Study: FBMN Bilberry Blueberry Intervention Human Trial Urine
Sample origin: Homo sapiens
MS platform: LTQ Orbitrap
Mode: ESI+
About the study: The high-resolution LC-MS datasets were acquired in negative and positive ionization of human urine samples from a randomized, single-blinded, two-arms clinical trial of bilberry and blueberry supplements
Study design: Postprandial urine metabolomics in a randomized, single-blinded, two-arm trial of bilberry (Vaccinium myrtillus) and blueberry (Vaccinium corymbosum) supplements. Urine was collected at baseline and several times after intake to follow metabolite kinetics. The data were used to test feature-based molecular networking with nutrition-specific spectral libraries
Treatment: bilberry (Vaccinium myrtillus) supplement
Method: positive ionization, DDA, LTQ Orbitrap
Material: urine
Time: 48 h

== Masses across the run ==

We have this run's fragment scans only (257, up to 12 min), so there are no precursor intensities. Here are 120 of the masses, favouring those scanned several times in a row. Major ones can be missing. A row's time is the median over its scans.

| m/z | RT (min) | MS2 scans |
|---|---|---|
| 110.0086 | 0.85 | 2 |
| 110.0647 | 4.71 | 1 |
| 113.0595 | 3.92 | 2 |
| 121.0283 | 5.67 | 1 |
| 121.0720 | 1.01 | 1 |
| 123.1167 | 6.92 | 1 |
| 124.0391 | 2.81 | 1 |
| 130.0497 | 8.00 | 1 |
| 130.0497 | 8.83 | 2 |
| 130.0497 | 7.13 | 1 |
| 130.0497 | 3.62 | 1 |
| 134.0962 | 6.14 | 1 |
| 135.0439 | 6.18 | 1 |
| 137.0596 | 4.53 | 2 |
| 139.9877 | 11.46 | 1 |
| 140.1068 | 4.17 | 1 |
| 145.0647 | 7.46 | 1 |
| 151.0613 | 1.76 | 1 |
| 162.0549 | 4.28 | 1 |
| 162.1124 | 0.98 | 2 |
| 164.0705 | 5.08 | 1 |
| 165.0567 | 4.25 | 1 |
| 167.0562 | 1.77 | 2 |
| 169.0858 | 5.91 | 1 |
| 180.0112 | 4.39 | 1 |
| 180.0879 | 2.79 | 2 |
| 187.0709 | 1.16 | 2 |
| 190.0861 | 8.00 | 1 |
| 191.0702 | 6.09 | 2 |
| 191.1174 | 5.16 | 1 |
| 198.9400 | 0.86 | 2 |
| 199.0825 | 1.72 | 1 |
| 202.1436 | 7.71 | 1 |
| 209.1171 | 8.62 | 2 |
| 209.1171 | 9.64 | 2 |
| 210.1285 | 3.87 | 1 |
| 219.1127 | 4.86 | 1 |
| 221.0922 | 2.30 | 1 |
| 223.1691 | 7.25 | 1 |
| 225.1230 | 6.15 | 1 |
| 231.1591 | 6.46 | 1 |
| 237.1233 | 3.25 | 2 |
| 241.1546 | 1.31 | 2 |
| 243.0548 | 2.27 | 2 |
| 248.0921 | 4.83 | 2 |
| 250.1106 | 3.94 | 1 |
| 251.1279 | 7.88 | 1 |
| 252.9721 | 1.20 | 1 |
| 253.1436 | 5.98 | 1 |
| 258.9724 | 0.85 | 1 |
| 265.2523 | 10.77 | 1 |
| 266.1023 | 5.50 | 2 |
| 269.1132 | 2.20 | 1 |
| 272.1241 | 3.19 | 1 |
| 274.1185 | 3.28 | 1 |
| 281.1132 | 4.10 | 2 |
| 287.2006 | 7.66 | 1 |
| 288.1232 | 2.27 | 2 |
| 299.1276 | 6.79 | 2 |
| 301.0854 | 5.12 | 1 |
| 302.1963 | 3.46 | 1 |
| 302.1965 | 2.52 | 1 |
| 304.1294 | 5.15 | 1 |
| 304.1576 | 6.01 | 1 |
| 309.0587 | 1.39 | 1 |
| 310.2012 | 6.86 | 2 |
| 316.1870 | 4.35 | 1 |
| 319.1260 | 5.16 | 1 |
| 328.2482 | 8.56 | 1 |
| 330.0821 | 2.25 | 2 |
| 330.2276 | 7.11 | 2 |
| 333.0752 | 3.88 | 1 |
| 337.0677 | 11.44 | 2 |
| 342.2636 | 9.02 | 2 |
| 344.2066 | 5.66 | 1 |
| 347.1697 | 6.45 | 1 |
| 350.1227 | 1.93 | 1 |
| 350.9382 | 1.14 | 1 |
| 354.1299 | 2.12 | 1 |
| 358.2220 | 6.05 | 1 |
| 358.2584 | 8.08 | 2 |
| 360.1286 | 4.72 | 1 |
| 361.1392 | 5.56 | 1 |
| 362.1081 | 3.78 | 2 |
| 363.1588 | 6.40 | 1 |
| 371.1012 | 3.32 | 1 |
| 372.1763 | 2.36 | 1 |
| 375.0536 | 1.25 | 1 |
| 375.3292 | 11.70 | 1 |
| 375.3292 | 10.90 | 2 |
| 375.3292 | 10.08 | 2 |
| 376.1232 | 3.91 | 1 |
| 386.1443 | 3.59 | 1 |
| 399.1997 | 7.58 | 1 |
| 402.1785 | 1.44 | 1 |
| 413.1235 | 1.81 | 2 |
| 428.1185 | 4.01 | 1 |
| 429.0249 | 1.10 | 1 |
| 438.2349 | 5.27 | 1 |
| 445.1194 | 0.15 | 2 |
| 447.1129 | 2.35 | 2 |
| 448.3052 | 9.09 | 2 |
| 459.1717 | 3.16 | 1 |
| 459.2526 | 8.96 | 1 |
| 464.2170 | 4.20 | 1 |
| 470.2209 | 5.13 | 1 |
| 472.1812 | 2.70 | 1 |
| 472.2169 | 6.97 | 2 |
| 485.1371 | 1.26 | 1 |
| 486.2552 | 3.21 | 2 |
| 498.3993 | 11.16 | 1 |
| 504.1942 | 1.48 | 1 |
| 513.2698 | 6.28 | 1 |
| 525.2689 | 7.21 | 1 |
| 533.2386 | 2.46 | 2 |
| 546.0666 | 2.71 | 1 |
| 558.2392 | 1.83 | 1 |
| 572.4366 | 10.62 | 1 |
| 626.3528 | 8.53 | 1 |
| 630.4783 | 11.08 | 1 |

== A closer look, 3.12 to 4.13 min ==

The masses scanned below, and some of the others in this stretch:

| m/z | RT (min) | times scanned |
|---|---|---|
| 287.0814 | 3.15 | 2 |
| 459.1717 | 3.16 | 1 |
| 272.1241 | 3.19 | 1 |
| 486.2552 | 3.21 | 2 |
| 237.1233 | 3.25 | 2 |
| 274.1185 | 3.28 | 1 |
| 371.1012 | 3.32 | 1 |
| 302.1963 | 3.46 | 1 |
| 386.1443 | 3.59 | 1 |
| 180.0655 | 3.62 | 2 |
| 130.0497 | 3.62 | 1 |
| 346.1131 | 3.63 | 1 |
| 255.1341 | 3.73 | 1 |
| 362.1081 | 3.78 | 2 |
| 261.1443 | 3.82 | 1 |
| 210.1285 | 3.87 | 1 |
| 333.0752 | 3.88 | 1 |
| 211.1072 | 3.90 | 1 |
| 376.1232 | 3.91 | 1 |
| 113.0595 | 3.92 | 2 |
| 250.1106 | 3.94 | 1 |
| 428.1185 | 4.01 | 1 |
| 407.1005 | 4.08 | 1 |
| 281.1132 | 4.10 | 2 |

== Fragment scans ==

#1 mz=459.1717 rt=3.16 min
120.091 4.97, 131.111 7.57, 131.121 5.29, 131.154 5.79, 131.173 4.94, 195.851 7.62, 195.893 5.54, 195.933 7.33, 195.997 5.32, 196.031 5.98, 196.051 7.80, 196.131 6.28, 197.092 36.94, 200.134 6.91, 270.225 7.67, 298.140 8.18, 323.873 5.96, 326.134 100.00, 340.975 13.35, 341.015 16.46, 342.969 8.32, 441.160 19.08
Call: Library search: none. Formula: undetermined. Mass differences fit H2O to 441.160.

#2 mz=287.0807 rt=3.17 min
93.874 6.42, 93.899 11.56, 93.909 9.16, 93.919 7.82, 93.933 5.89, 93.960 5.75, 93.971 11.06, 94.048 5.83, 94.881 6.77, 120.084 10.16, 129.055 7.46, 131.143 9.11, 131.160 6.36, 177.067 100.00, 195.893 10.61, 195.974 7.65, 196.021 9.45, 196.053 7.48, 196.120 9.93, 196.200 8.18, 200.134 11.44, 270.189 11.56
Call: Tentative composition C9H21O6P2+. A better scan would help confirm this. Estimated probability 0.69.
Structure candidates for C9H20O6P2 [M+H]+, most likely first:
- CCC1(COP(C)(=O)OC)COP(C)(=O)OC1, p=0.24
- something else, p=0.76
Peak formulas, by exact mass:
- 129.055: C6H9O3+
- 131.143: C8H19O+
- 177.067: C7H14O3P+

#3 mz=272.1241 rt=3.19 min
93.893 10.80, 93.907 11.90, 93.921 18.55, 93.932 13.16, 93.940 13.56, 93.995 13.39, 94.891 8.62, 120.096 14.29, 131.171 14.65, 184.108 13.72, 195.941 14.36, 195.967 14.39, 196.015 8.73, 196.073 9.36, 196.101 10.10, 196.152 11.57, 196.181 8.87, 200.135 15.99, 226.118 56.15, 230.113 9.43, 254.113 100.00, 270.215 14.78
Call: Tentative composition C11H18N3O5+. Some main peaks are unassigned, so the spectrum may be mixed.

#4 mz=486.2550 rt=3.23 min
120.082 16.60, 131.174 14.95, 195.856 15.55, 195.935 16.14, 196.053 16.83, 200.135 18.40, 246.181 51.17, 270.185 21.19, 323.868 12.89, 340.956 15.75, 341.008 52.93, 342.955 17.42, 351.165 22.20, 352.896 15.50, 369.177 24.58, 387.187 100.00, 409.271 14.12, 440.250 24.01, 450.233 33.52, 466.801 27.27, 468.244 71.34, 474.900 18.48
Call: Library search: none. Formula: undetermined. Mass differences fit H2O to 468.244, 2 H2O to 450.233, CH2O2 to 440.250.

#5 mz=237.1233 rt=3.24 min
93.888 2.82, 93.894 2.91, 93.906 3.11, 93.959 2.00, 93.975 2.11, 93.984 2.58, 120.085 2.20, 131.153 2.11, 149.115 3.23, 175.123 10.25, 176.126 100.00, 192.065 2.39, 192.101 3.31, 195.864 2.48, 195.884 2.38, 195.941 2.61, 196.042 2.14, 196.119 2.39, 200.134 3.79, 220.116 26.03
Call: Tentative composition C12H17N2O3+. Some main peaks are unassigned, so the spectrum may be mixed.

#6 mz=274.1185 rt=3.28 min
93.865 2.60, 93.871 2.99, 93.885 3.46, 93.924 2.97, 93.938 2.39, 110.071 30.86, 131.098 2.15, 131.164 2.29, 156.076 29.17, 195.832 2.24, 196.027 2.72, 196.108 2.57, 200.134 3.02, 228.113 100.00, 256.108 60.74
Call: [M+H]+ of C14H15N3O3; a weak lead is O=C(Cc1ccccc1)NC(Cc1cnc[nH]1)C(=O)O or something close to it. Estimated probability 0.55. Class: Carboxylic acids and derivatives.
Structure candidates for C14H15N3O3 [M+H]+, most likely first:
- O=C(Cc1ccccc1)NC(Cc1cnc[nH]1)C(=O)O, p=0.15
- something else, p=0.85
Peak formulas, by exact mass:
- 110.071: C5H8N3+
- 156.076: C6H10N3O2+
- 228.113: C13H14N3O+
- 256.108: C14H14N3O2+

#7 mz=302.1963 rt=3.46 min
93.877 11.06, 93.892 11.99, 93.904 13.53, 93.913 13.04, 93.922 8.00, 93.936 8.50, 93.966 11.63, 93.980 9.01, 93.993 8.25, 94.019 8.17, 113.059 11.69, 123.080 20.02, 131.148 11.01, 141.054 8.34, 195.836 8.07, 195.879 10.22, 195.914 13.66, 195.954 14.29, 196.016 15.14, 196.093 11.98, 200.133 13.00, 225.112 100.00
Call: The ion is C15H28NO5+. Some main peaks are unassigned, so the spectrum may be mixed.

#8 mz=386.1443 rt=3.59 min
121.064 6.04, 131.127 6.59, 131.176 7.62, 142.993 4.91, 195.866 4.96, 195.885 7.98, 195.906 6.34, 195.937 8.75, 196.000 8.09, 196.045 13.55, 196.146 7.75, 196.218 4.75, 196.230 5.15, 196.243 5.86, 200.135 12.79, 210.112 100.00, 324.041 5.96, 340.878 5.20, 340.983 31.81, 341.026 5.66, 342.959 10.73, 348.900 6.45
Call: Tentative composition C17H24NO9+. Estimated probability 0.57.
Peak formulas, by exact mass:
- 121.064: C8H9O+
- 196.045: C5H10NO7+
- 210.112: C11H16NO3+

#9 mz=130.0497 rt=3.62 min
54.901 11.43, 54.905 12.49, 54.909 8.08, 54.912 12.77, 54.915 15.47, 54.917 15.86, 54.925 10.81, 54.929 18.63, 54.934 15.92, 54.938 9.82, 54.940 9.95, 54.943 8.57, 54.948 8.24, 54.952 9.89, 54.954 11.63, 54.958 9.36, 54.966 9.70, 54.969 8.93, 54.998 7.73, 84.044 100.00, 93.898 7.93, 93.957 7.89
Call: Likely formula C5H7NO3 ([M+H]+, ion C5H8NO3+). Some main peaks are unassigned, so the spectrum may be mixed.

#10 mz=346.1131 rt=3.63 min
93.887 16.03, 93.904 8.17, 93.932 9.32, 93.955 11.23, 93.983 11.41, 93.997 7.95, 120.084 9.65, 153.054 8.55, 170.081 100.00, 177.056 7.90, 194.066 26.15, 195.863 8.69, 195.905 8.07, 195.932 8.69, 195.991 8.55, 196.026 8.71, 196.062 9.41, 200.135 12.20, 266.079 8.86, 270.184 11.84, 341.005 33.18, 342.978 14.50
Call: Likely formula C14H19NO9 ([M+H]+, ion C14H20NO9+). Estimated probability 0.75.
Peak formulas, by exact mass:
- 153.054: C8H9O3+
- 170.081: C8H12NO3+
- 194.066: C6H12NO6+

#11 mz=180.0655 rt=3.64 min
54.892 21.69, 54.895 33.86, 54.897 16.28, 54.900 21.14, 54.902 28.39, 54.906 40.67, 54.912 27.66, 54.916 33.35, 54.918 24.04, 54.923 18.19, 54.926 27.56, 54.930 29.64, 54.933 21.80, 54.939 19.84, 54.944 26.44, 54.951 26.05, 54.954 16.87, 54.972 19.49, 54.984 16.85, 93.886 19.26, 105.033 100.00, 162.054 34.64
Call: The ion is C9H10NO3+. A better scan would help confirm this. Some main peaks are unassigned, so the spectrum may be mixed.

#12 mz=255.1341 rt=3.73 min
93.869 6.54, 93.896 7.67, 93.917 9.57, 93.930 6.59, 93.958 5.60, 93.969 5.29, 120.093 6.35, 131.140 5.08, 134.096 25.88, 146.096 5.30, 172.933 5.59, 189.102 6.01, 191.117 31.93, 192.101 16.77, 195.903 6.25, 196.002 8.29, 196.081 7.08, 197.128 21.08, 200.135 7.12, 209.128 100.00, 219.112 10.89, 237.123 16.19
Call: Tentative composition C12H19N2O4+. Estimated probability 0.81. Class: Carboxylic acids and derivatives.
Peak formulas, by exact mass:
- 134.096: C9H12N+
- 146.096: C10H12N+
- 189.102: C11H13N2O+
- 191.117: C11H15N2O+
- 192.101: C11H14NO2+
- 197.128: C10H17N2O2+
- 209.128: C11H17N2O2+
- 219.112: C12H15N2O2+
- 237.123: C12H17N2O3+

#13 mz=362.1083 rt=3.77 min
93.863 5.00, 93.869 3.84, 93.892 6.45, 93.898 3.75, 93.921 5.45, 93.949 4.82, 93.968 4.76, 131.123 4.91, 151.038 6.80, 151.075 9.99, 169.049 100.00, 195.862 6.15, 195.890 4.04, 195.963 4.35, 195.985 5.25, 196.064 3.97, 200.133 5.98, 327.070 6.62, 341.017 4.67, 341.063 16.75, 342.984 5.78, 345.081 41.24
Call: Tentative composition C14H20NO10+. Estimated probability 0.64.
Peak formulas, by exact mass:
- 151.038: C8H7O3+
- 151.075: C9H11O2+
- 169.049: C8H9O4+
- 327.070: C14H15O9+
- 345.081: C14H17O10+

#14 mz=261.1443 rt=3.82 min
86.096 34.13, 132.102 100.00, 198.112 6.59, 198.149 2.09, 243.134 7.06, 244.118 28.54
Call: [M+H]+ of C11H20N2O5. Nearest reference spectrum gamma-Glutamylleucine, CC(C)CC(NC(=O)CCC(N)C(=O)O)C(=O)O; the fit is partial, so an isomer is as likely. Compound class: Organic acids and derivatives > Carboxylic acids and derivatives.
Peak formulas, by exact mass:
- 86.096: C5H12N+
- 132.102: C6H14NO2+
- 198.112: C10H16NO3+
- 243.134: C11H19N2O4+
- 244.118: C11H18NO5+

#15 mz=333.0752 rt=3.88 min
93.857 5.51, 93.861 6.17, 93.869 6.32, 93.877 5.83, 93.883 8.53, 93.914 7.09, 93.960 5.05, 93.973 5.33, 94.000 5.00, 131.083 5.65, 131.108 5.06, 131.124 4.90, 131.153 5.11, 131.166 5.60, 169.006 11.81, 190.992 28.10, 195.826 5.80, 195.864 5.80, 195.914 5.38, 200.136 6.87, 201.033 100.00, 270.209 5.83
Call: [M+H]+ of C12H16N2O7S; best candidate, uncertain: COC(=O)Cc1cn(C2OC(CO)C(O)C2O)c(=S)[nH]c1=O. Estimated probability 0.51.
Structure candidates for C12H16N2O7S [M+H]+, most likely first:
- COC(=O)Cc1cn(C2OC(CO)C(O)C2O)c(=S)[nH]c1=O, p=0.51
- something else, p=0.49
Peak formulas, by exact mass:
- 93.973: C4NS+
- 169.006: C6H5N2O2S+
- 201.033: C7H9N2O3S+

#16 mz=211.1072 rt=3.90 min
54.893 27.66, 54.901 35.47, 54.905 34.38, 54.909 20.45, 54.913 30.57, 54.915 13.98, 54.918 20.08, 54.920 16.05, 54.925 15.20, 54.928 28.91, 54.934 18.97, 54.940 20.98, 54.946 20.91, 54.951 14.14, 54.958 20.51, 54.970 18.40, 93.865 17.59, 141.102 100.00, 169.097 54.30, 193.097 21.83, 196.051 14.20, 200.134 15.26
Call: Tentative composition C10H15N2O3+. Some main peaks are unassigned, so the spectrum may be mixed.

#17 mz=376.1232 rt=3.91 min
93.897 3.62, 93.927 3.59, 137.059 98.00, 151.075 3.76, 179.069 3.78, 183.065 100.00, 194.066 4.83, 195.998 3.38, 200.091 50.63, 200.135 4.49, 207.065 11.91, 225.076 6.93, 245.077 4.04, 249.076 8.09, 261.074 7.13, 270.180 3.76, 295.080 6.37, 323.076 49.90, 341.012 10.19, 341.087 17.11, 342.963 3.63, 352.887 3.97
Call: The ion is C15H22NO10+. Estimated probability 1.00. Class: Organooxygen compounds.
Peak formulas, by exact mass:
- 137.059: C8H9O2+
- 183.065: C9H11O4+
- 194.066: C6H12NO6+
- 200.091: C9H14NO4+
- 207.065: C11H11O4+
- 225.076: C11H13O5+
- 249.076: C13H13O5+
- 261.074: C14H13O5+
- 295.080: C14H15O7+
- 323.076: C15H15O8+
- 341.087: C15H17O9+

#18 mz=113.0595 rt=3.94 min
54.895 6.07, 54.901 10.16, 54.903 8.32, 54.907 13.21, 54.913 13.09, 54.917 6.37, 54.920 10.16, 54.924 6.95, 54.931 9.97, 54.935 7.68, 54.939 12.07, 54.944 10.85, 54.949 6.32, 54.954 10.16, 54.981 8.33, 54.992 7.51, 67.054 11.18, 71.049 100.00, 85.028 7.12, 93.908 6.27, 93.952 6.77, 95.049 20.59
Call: Likely formula C6H8O2 ([M+H]+, ion C6H9O2+). Estimated probability 0.87.
Peak formulas, by exact mass:
- 67.054: C5H7+
- 71.049: C4H7O+
- 85.028: C4H5O2+
- 95.049: C6H7O+

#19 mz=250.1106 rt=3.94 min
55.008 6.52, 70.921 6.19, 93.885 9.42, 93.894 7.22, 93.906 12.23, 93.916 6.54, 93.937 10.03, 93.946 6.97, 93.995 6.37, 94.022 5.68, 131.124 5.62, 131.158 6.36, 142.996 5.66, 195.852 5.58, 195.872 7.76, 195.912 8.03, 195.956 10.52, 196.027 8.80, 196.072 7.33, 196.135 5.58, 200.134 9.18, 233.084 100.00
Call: Tentative composition C10H20NO4S+. Estimated probability 0.67.
Structure candidates for C10H16O4S [M+NH4]+, most likely first:
- Camphorsulfonic acid, CC1(C)C2CCC1(CS(=O)(=O)O)C(=O)C2, p=0.46
- something else, p=0.54
Peak formulas, by exact mass:
- 233.084: C10H17O4S+

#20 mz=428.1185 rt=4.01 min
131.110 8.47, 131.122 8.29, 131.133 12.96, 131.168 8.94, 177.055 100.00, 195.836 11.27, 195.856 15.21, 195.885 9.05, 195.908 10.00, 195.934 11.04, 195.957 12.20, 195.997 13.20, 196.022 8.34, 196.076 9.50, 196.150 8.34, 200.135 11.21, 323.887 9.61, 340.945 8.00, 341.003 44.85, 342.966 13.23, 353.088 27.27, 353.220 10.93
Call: Tentative composition C18H22NO11+.

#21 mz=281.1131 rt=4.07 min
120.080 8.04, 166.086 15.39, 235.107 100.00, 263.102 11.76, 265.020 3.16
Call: Likely formula C13H16N2O5 ([M+H]+, ion C13H17N2O5+). A better scan would help confirm this. Estimated probability 0.77.
Peak formulas, by exact mass:
- 120.080: C8H10N+
- 166.086: C9H12NO2+
- 235.107: C12H15N2O3+
- 263.102: C13H15N2O4+

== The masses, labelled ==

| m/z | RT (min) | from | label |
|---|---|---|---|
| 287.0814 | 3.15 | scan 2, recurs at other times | tentatively C9H21O6P2+ (perhaps background, or a peak's tail) |
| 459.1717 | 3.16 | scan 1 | no label |
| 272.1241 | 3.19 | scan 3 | tentatively C11H18N3O5+ (the spectrum may be mixed) |
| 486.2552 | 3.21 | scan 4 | no label |
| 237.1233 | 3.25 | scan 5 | tentatively C12H17N2O3+ (the spectrum may be mixed) |
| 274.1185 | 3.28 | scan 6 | tentatively O=C(Cc1ccccc1)NC(Cc1cnc[nH]1)C(=O)O or an isomer, C14H15N3O3 [M+H]+ |
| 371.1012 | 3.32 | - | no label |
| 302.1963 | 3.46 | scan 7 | probably C15H28NO5+ (the spectrum may be mixed) |
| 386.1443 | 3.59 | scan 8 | tentatively C17H24NO9+ |
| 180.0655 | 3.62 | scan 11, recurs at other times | probably C9H10NO3+ (the spectrum may be mixed) (perhaps background, or a peak's tail) |
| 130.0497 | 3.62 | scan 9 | probably C5H7NO3 [M+H]+ (the spectrum may be mixed) |
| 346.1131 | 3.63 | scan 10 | probably C14H19NO9 [M+H]+ |
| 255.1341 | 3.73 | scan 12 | tentatively C12H19N2O4+ |
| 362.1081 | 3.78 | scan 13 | tentatively C14H20NO10+ |
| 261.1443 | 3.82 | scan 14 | tentatively gamma-Glutamylleucine or an isomer, C11H20N2O5 [M+H]+ |
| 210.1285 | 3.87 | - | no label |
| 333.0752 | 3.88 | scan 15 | tentatively COC(=O)Cc1cn(C2OC(CO)C(O)C2O)c(=S)[nH]c1=O, C12H16N2O7S [M+H]+ |
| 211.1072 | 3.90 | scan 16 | tentatively C10H15N2O3+ (the spectrum may be mixed) |
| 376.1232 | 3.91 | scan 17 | C15H22NO10+ |
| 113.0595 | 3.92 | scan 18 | probably C6H8O2 [M+H]+ |
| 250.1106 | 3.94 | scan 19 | tentatively C10H20NO4S+ |
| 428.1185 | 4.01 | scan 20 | tentatively C18H22NO11+ |
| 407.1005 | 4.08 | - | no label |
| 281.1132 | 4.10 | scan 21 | probably C13H16N2O5 [M+H]+ |